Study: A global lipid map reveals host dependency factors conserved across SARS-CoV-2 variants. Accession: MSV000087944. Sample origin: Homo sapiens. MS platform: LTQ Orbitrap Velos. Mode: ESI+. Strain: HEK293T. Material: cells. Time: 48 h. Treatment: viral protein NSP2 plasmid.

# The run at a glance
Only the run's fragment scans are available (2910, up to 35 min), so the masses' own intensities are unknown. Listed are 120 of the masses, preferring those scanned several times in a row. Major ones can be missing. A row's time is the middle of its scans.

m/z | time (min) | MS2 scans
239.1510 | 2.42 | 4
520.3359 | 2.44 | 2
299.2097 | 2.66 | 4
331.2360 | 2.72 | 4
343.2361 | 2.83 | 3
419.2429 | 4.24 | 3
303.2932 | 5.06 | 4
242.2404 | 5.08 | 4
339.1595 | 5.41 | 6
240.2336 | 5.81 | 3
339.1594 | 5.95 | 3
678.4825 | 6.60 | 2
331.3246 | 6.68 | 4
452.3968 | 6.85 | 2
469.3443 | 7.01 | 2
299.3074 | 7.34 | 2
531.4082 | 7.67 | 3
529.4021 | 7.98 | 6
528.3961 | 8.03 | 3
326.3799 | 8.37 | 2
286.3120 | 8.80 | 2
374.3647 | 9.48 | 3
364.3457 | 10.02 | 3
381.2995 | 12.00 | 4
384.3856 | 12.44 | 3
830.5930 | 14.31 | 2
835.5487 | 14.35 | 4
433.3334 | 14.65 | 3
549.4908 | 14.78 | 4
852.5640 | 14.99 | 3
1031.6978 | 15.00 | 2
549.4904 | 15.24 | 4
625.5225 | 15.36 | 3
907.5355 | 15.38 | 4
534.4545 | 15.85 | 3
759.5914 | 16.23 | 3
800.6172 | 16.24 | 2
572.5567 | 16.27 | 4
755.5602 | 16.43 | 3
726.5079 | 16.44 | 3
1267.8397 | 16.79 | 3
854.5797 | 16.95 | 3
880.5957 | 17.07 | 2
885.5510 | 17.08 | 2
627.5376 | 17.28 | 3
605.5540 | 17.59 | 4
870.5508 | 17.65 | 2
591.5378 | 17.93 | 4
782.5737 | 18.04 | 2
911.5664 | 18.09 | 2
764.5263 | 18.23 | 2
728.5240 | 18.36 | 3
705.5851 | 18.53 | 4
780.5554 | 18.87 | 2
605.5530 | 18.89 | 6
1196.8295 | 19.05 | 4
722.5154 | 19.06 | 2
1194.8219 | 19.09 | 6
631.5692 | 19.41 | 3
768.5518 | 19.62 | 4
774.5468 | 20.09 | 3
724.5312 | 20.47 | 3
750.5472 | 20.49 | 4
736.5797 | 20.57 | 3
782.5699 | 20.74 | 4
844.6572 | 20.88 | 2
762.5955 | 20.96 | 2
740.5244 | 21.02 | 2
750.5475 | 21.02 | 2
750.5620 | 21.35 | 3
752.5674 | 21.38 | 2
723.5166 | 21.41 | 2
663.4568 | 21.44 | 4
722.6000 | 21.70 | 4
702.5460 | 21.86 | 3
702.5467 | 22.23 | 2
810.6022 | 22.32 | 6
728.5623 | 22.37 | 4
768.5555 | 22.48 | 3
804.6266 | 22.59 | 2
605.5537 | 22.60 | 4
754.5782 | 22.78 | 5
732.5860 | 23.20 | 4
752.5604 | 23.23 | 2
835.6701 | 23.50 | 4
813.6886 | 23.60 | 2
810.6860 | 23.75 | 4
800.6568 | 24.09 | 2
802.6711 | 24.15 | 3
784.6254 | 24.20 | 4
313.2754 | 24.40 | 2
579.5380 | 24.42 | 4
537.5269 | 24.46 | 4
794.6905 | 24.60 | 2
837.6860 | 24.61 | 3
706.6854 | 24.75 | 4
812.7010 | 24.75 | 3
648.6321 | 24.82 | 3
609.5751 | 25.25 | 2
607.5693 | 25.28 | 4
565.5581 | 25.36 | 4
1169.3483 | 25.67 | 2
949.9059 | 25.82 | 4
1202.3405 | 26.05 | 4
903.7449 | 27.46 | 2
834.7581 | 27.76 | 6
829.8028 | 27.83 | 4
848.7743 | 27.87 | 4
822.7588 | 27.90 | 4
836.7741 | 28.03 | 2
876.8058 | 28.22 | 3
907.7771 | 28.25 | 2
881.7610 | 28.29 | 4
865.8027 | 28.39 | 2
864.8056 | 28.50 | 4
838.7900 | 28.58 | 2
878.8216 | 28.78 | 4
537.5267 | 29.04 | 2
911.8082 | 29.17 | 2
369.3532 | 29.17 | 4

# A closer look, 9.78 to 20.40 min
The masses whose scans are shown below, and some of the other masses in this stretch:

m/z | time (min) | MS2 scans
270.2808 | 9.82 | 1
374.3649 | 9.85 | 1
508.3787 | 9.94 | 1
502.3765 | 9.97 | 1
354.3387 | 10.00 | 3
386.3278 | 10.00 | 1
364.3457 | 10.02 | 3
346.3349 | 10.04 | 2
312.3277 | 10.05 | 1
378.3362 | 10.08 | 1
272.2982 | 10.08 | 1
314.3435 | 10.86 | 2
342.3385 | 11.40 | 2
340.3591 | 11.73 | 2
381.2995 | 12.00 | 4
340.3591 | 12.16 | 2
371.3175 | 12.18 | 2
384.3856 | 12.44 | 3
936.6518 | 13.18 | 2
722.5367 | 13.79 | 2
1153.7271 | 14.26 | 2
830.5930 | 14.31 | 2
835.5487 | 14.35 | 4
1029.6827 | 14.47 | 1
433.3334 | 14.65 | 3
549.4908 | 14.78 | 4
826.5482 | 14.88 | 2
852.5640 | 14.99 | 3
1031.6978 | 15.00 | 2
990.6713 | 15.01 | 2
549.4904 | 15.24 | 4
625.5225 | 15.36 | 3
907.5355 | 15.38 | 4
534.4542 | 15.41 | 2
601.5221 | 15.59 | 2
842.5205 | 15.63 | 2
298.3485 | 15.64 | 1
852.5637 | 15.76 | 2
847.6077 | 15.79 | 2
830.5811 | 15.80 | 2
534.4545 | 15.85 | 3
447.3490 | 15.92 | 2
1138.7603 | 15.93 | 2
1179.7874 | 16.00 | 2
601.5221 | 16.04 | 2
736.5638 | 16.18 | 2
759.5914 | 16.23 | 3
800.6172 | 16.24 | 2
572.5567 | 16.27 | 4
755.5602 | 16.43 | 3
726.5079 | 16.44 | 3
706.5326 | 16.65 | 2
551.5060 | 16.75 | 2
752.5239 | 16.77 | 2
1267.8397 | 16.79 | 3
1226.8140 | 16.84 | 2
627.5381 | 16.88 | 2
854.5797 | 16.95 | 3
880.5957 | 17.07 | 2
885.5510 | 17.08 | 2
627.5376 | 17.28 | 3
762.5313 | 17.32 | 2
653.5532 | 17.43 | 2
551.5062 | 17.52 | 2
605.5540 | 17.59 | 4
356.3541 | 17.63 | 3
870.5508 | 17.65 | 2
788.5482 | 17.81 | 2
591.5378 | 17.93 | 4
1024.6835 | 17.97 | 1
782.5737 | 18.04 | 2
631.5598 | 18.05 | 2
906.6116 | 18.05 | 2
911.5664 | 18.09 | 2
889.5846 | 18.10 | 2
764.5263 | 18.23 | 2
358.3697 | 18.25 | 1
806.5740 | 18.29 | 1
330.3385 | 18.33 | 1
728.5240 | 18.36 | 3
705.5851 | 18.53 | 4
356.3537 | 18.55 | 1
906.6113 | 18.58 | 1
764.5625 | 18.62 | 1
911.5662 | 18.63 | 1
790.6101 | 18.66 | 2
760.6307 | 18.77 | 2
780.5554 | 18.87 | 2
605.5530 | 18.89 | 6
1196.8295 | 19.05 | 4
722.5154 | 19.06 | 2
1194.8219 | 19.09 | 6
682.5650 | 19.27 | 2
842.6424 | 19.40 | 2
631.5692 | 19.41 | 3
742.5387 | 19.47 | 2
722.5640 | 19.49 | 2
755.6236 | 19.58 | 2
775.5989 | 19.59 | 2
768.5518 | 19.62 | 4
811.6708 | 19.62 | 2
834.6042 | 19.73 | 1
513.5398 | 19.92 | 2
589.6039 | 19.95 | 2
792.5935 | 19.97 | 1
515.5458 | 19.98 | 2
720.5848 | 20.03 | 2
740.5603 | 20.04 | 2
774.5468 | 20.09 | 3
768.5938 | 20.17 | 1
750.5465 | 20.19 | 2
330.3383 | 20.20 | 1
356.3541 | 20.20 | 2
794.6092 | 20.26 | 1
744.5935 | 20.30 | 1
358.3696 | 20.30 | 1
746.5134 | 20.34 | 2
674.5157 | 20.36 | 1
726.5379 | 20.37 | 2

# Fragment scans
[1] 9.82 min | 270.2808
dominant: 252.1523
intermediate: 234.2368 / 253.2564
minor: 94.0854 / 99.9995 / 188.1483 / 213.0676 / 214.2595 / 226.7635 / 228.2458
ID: Tentative composition C17H36NO+. This scan alone may not settle the call. Some main peaks are unassigned, so the spectrum may be mixed.

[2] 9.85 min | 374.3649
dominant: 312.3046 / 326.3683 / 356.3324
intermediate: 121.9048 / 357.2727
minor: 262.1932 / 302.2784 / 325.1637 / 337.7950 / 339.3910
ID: Tentative composition C22H48NO3+. This scan alone may not settle the call. Some main peaks are unassigned, so the spectrum may be mixed.

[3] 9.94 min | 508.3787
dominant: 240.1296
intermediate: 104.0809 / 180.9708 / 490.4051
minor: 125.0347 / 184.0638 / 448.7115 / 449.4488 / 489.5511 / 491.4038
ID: Tentative composition C26H55NO6P+.

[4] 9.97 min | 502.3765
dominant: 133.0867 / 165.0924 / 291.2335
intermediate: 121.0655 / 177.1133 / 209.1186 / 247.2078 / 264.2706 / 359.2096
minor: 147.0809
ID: [M+NH4]+ of C27H48O7; a weak lead is CCCCCCCCCc1ccc(OCCOCCOCCOCCOCCOCCO)cc1 or something close to it. (p = 0.52). Class: Benzene and substituted derivatives.
Chance of each structure for C27H48O7 [M+NH4]+: CCCCCCCCCc1ccc(OCCOCCOCCOCCOCCOCCO)cc1: 0.37; CCCCCCC(C)(C)c1ccc(OCCOCCOCCOCCOCCOCCO)cc1: 0.29; CCC(C)CCC(CC)c1ccc(OCCOCCOCCOCCOCCOCCO)cc1: 0.04; other: 0.30
Fragment ions: 121.0655 = C8H9O+; 147.0809 = C10H11O+; 165.0924 = C10H13O2+; 209.1186 = C12H17O3+; 247.2078 = C17H27O+; 264.2706 = C18H34N+; 359.2096 = C18H31O7+

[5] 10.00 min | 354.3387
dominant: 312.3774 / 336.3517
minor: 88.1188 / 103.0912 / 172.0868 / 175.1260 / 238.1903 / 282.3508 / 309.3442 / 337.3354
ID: Tentative composition C22H44NO2+. Some main peaks are unassigned, so the spectrum may be mixed.

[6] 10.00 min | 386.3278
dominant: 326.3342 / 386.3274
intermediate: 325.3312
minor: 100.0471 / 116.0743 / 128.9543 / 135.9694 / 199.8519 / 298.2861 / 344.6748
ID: Tentative composition C22H44NO4+. This scan alone may not settle the call.

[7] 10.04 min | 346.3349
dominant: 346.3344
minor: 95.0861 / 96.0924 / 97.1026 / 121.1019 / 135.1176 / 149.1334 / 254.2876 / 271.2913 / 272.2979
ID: Small ions: 135.1176 C10H15+, 121.1019 C9H13+, 95.0861 C7H11+.

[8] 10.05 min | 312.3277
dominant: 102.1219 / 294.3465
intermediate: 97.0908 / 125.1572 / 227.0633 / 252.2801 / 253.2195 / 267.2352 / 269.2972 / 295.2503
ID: Tentative composition C20H42NO+. Some main peaks are unassigned, so the spectrum may be mixed.

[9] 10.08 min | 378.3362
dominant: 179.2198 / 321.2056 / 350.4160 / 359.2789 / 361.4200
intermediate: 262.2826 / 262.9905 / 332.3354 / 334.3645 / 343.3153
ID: Tentative composition C22H45NNaO2+. This ion alone may not settle the call. Some main peaks are unassigned, so the spectrum may be mixed.

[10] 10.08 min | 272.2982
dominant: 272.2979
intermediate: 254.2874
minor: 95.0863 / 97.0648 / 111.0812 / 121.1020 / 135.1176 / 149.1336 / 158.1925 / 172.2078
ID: Neutral losses: H2O to 254.2874.

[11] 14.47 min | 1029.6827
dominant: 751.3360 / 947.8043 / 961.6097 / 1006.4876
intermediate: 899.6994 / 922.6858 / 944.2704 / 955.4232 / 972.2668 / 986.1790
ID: Unassigned.

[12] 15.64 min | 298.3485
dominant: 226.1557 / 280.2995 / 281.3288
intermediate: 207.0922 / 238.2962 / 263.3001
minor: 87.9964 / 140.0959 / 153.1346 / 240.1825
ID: Tentative composition C20H44N+. Some main peaks are unassigned, so the spectrum may be mixed.

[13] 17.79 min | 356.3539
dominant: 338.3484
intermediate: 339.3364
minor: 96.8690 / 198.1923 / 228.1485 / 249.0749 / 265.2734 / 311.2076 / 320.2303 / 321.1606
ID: Tentative composition C22H46NO2+.

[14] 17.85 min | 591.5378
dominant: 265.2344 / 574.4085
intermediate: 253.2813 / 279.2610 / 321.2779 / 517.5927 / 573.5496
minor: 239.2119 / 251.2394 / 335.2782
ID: Tentative composition C38H71O4+. Some main peaks are unassigned, so the spectrum may be mixed.

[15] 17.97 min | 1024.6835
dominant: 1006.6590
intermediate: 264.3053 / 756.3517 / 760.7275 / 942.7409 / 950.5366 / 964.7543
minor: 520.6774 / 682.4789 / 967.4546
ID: Tentative composition C52H98NO18+.

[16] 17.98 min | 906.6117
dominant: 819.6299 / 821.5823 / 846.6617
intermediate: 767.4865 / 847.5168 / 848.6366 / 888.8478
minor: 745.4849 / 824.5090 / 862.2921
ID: Tentative composition C47H89NO13P+. This scan alone may not settle the call. Some main peaks are unassigned, so the spectrum may be mixed.

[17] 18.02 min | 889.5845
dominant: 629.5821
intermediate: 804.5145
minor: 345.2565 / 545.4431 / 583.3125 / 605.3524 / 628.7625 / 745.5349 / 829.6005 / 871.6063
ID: A weak lead: PI 38:3, C47H85O13P, [M+H]+. This scan alone may not settle the call. (p = 0.69).
Fragment ions: 345.2565 = C19H38O3P+

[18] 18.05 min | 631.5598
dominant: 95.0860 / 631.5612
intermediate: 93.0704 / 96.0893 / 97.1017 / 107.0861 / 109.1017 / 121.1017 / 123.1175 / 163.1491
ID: Small ions: 163.1491 C12H19+, 123.1175 C9H15+, 121.1017 C9H13+, 109.1017 C8H13+, 107.0861 C8H11+, 97.1017 C7H13+, 95.0860 C7H11+, 93.0704 C7H9+.

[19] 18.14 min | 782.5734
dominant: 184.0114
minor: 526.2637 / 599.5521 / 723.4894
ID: Tentative composition C44H81NO8P+.

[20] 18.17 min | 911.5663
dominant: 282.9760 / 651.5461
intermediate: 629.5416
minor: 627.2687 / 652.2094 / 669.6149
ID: Elutes with scan 17, and together they fit one molecule, C47H85O13P, as [M+H]+ there and [M+Na]+ here. The ion is then C47H85NaO13P+.
Fragment ions: 651.5461 = C36H75O9+

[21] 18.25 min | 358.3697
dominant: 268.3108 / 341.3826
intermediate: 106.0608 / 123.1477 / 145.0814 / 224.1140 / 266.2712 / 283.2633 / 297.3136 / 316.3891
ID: Tentative composition C22H48NO2+.

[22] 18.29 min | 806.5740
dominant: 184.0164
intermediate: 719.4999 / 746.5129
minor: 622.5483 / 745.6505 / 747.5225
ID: Tentative composition C46H81NO8P+. This scan alone may not settle the call. (p = 0.72).
Fragment ions: 184.0164 = C7H7NO3P+

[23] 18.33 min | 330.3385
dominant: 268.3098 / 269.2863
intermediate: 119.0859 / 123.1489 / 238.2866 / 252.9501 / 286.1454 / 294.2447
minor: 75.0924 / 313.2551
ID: The ion is C20H44NO2+. Some main peaks are unassigned, so the spectrum may be mixed.

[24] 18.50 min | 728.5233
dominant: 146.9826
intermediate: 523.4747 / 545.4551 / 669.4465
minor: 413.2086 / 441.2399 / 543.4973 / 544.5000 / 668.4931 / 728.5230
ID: Likely formula C38H76NO8P ([M+Na]+, ion C38H76NNaO8P+). (p = 0.90). Class: Glycerophospholipids.
Fragment ions: 146.9826 = C2H5NaO4P+; 523.4747 = C33H63O4+; 545.4551 = C33H62NaO4+; 728.5230 = C38H76NNaO8P+ precursor

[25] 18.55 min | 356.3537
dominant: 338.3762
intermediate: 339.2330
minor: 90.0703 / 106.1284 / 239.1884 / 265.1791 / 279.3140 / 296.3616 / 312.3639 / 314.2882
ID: Tentative composition C22H46NO2+. Some main peaks are unassigned, so the spectrum may be mixed.

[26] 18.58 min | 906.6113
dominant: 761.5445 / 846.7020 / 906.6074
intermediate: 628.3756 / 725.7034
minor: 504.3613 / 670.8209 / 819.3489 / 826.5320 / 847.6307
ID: Tentative composition C47H89NO13P+.

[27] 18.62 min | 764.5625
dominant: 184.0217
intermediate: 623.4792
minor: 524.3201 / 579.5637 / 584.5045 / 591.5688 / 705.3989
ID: Tentative composition C44H79NO7P+. Some main peaks are unassigned, so the spectrum may be mixed.

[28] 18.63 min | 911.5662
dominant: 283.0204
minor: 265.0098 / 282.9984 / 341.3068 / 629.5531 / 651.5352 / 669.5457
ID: [M+Na]+ of PI 38:3, C47H85O13P. (p = 0.96).
Fragment ions: 283.0204 = C6H13NaO9P+; 341.3068 = C21H41O3+

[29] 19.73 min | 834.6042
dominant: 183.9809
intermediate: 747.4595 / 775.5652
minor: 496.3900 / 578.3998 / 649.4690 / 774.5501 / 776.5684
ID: Likely formula C48H84NO8P ([M+H]+, ion C48H85NO8P+). This scan alone may not settle the call. (p = 0.84).
Fragment ions: 774.5501 = C45H77NO7P+ (loss of C3H8O); 775.5652 = C46H80O7P+ (loss of C2H5NO)

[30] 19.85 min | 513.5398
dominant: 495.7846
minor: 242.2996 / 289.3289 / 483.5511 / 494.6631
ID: Likely inorganic or metal-containing ion. (p = 0.65)

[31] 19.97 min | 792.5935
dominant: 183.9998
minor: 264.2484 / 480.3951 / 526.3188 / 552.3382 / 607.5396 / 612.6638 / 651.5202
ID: Tentative composition C46H83NO7P+. This scan alone may not settle the call.

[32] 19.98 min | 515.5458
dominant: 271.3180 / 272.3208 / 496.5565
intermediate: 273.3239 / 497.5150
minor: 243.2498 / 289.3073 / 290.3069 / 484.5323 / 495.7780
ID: Likely inorganic or metal-containing ion. This scan alone may not settle the call. (p = 0.78)

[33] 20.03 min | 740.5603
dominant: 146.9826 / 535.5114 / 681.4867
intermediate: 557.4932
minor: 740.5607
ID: A weak lead: PC O-32:1, C40H80NO7P, [M+Na]+. (p = 0.55).
Fragment ions: 146.9826 = C2H5NaO4P+; 535.5114 = C35H67O3+; 557.4932 = C35H66NaO3+; 681.4867 = C37H71NaO7P+ (loss of C3H9N); 740.5607 = C40H80NNaO7P+ precursor

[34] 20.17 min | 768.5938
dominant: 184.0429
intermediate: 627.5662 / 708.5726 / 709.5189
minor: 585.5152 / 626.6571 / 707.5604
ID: Tentative composition C44H83NO7P+. (p = 0.64).
Fragment ions: 708.5726 = C42H79NO5P+ (loss of C2H4O2); 709.5189 = C41H74O7P+ (loss of C3H9N)

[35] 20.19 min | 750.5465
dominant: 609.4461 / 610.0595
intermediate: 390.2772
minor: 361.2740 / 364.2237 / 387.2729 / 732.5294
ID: The ion is C43H77NO7P+. This scan alone may not settle the call.

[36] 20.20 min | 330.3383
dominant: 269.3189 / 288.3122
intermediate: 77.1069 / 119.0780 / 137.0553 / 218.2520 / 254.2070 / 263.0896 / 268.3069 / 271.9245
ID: Tentative composition C20H44NO2+. Some main peaks are unassigned, so the spectrum may be mixed.

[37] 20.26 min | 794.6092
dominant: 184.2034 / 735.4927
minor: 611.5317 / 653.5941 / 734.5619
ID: Tentative composition C46H85NO7P+. This scan alone may not settle the call. Some main peaks are unassigned, so the spectrum may be mixed.

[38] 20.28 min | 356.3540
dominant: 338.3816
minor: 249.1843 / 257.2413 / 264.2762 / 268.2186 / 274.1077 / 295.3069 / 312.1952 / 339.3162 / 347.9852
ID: The ion is C22H46NO2+. Some main peaks are unassigned, so the spectrum may be mixed.

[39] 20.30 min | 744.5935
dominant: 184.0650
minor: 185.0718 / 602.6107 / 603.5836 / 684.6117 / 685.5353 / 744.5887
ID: Tentative composition C42H83NO7P+. (p = 0.74)

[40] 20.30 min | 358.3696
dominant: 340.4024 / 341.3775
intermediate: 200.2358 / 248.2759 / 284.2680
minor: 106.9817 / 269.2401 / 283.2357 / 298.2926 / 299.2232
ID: Tentative composition C22H48NO2+.

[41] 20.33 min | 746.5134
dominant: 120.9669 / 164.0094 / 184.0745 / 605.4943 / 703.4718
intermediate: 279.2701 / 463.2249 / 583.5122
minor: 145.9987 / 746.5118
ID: Tentative composition C41H74NNaO7P+. (p = 0.71). Class: Glycerophospholipids. This scan alone may not settle the call.
Fragment ions: 145.9987 = C2H6NNaO3P+; 164.0094 = C2H8NNaO4P+; 279.2701 = C19H35O+; 463.2249 = C23H37NaO6P+; 583.5122 = C39H67O3+; 703.4718 = C39H69NaO7P+ (loss of C2H5N); 746.5118 = C41H74NNaO7P+ precursor

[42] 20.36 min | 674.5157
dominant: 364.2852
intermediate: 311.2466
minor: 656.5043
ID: Tentative composition C37H73NO7P+.

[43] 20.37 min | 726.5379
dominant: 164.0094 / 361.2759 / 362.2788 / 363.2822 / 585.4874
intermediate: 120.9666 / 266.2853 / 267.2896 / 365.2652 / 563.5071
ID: The ion is C41H75NO7P+. What was isolated is the M+2 isotope of that ion.

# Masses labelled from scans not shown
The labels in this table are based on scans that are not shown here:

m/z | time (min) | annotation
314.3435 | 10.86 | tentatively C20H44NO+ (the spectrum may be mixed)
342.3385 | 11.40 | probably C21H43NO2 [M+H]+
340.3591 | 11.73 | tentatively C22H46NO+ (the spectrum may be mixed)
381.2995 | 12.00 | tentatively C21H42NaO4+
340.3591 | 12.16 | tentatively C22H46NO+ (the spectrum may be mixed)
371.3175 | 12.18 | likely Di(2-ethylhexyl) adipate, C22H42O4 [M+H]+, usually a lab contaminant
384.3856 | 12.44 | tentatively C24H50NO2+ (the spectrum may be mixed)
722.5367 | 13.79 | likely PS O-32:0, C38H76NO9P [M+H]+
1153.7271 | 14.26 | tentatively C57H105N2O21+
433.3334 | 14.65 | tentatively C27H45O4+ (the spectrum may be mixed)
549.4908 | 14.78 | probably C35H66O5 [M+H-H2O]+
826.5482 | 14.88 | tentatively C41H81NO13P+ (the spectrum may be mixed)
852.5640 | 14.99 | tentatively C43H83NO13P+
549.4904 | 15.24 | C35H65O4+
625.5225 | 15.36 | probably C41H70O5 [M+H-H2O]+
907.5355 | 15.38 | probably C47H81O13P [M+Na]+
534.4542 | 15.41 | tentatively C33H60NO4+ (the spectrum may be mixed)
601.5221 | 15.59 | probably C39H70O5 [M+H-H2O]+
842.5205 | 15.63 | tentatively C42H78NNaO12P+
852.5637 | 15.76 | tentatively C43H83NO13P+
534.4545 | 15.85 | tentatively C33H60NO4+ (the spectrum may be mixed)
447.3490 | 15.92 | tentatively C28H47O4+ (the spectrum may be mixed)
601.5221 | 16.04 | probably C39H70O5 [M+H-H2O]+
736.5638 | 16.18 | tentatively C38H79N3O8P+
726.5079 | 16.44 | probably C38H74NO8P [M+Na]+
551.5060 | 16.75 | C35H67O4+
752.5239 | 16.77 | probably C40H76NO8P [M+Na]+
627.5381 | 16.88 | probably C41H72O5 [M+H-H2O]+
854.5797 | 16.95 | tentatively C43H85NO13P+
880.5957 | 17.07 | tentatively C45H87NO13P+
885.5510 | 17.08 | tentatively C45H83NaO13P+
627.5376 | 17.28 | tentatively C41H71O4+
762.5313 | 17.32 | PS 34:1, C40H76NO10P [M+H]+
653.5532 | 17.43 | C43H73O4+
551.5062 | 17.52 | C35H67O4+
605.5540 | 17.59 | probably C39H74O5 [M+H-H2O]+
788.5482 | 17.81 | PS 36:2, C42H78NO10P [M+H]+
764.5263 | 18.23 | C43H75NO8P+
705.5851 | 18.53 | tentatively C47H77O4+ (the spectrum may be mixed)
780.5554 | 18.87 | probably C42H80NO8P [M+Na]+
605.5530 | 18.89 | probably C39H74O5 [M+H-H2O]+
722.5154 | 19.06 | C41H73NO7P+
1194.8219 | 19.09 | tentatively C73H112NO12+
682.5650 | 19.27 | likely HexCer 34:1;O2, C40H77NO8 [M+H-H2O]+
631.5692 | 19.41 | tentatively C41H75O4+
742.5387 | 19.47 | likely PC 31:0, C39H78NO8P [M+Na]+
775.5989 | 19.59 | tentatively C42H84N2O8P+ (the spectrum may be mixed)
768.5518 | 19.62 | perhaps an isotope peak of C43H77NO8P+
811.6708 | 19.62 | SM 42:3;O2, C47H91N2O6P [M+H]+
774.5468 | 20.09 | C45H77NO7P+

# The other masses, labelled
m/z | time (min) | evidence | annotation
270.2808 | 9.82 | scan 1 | tentatively C17H36NO+ (the spectrum may be mixed)
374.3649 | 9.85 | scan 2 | tentatively C22H48NO3+ (the spectrum may be mixed)
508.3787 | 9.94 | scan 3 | tentatively C26H55NO6P+
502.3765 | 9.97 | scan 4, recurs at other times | tentatively CCCCCCCCCc1ccc(OCCOCCOCCOCCOCCOCCO)cc1 or an isomer, C27H48O7 [M+NH4]+, usually a lab contaminant (perhaps background, or a peak's tail)
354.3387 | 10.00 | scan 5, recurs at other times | tentatively C22H44NO2+ (the spectrum may be mixed) (perhaps background, or a peak's tail)
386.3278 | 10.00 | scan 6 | tentatively C22H44NO4+
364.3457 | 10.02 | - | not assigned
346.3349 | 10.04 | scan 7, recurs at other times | not assigned (perhaps background, or a peak's tail)
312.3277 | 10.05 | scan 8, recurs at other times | tentatively C20H42NO+ (the spectrum may be mixed) (perhaps background, or a peak's tail)
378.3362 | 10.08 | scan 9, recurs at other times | tentatively C22H45NNaO2+ (the spectrum may be mixed) (perhaps background, or a peak's tail)
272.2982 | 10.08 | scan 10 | not assigned
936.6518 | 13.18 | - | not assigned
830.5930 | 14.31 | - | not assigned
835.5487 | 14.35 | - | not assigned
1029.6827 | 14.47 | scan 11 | not assigned
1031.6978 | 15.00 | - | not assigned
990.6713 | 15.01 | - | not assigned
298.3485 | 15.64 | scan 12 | tentatively C20H44N+ (the spectrum may be mixed)
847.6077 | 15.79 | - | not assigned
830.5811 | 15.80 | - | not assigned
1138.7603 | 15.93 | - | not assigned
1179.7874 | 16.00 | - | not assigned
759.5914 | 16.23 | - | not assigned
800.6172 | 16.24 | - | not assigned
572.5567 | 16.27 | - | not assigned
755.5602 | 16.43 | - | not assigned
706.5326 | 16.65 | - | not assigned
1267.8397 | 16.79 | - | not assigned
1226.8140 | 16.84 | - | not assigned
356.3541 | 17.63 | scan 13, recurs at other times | tentatively C22H46NO2+ (perhaps background, or a peak's tail)
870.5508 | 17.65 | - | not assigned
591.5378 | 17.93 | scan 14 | tentatively C38H71O4+ (the spectrum may be mixed)
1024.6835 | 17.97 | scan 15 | tentatively C52H98NO18+
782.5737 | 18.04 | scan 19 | tentatively C44H81NO8P+
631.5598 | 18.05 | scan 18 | not assigned
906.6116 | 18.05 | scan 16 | tentatively C47H89NO13P+ (the spectrum may be mixed)
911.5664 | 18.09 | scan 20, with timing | probably [M+Na]+ of the molecule that gives 889.5846 (tentatively PI 38:3)
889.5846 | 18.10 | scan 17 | tentatively PI 38:3, C47H85O13P [M+H]+
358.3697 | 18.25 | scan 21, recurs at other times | tentatively C22H48NO2+ (perhaps background, or a peak's tail)
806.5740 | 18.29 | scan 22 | tentatively C46H81NO8P+
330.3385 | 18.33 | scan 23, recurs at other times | probably C20H44NO2+ (the spectrum may be mixed) (perhaps background, or a peak's tail)
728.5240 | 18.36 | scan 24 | probably C38H76NO8P [M+Na]+
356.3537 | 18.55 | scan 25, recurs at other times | tentatively C22H46NO2+ (the spectrum may be mixed) (perhaps background, or a peak's tail)
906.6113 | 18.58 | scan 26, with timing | probably [M+NH4]+ of the molecule that gives 911.5662 (PI 38:3)
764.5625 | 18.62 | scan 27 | tentatively C44H79NO7P+ (the spectrum may be mixed)
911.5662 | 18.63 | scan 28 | PI 38:3, C47H85O13P [M+Na]+
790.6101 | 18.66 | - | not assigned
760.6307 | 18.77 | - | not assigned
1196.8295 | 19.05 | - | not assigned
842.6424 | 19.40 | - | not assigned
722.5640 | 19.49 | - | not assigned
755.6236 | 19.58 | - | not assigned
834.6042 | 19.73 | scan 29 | probably C48H84NO8P [M+H]+
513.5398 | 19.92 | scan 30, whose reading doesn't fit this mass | not assigned
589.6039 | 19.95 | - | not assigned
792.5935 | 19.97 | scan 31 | tentatively C46H83NO7P+
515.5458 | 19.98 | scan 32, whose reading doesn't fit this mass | not assigned
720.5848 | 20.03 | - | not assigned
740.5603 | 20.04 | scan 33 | tentatively PC O-32:1, C40H80NO7P [M+Na]+
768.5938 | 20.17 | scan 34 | tentatively C44H83NO7P+
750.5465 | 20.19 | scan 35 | probably C43H77NO7P+
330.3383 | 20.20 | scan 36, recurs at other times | tentatively C20H44NO2+ (the spectrum may be mixed) (perhaps background, or a peak's tail)
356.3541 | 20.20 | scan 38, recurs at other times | probably C22H46NO2+ (the spectrum may be mixed) (perhaps background, or a peak's tail)
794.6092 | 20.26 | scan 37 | tentatively C46H85NO7P+ (the spectrum may be mixed)
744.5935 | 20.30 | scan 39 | tentatively C42H83NO7P+
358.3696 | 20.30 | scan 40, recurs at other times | tentatively C22H48NO2+ (perhaps background, or a peak's tail)
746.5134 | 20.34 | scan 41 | tentatively C41H74NNaO7P+
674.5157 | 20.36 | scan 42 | tentatively C37H73NO7P+
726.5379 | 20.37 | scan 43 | perhaps an isotope peak of C41H75NO7P+

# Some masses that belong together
- At 18.10 min, 2 masses probably come from one molecule, tentatively PI 38:3 (C47H85O13P): 889.5846 [M+H]+ and 911.5664 [M+Na]+.
- At 18.63 min, 2 masses probably come from one molecule, PI 38:3 (C47H85O13P): 911.5662 [M+Na]+ and 906.6113 [M+NH4]+.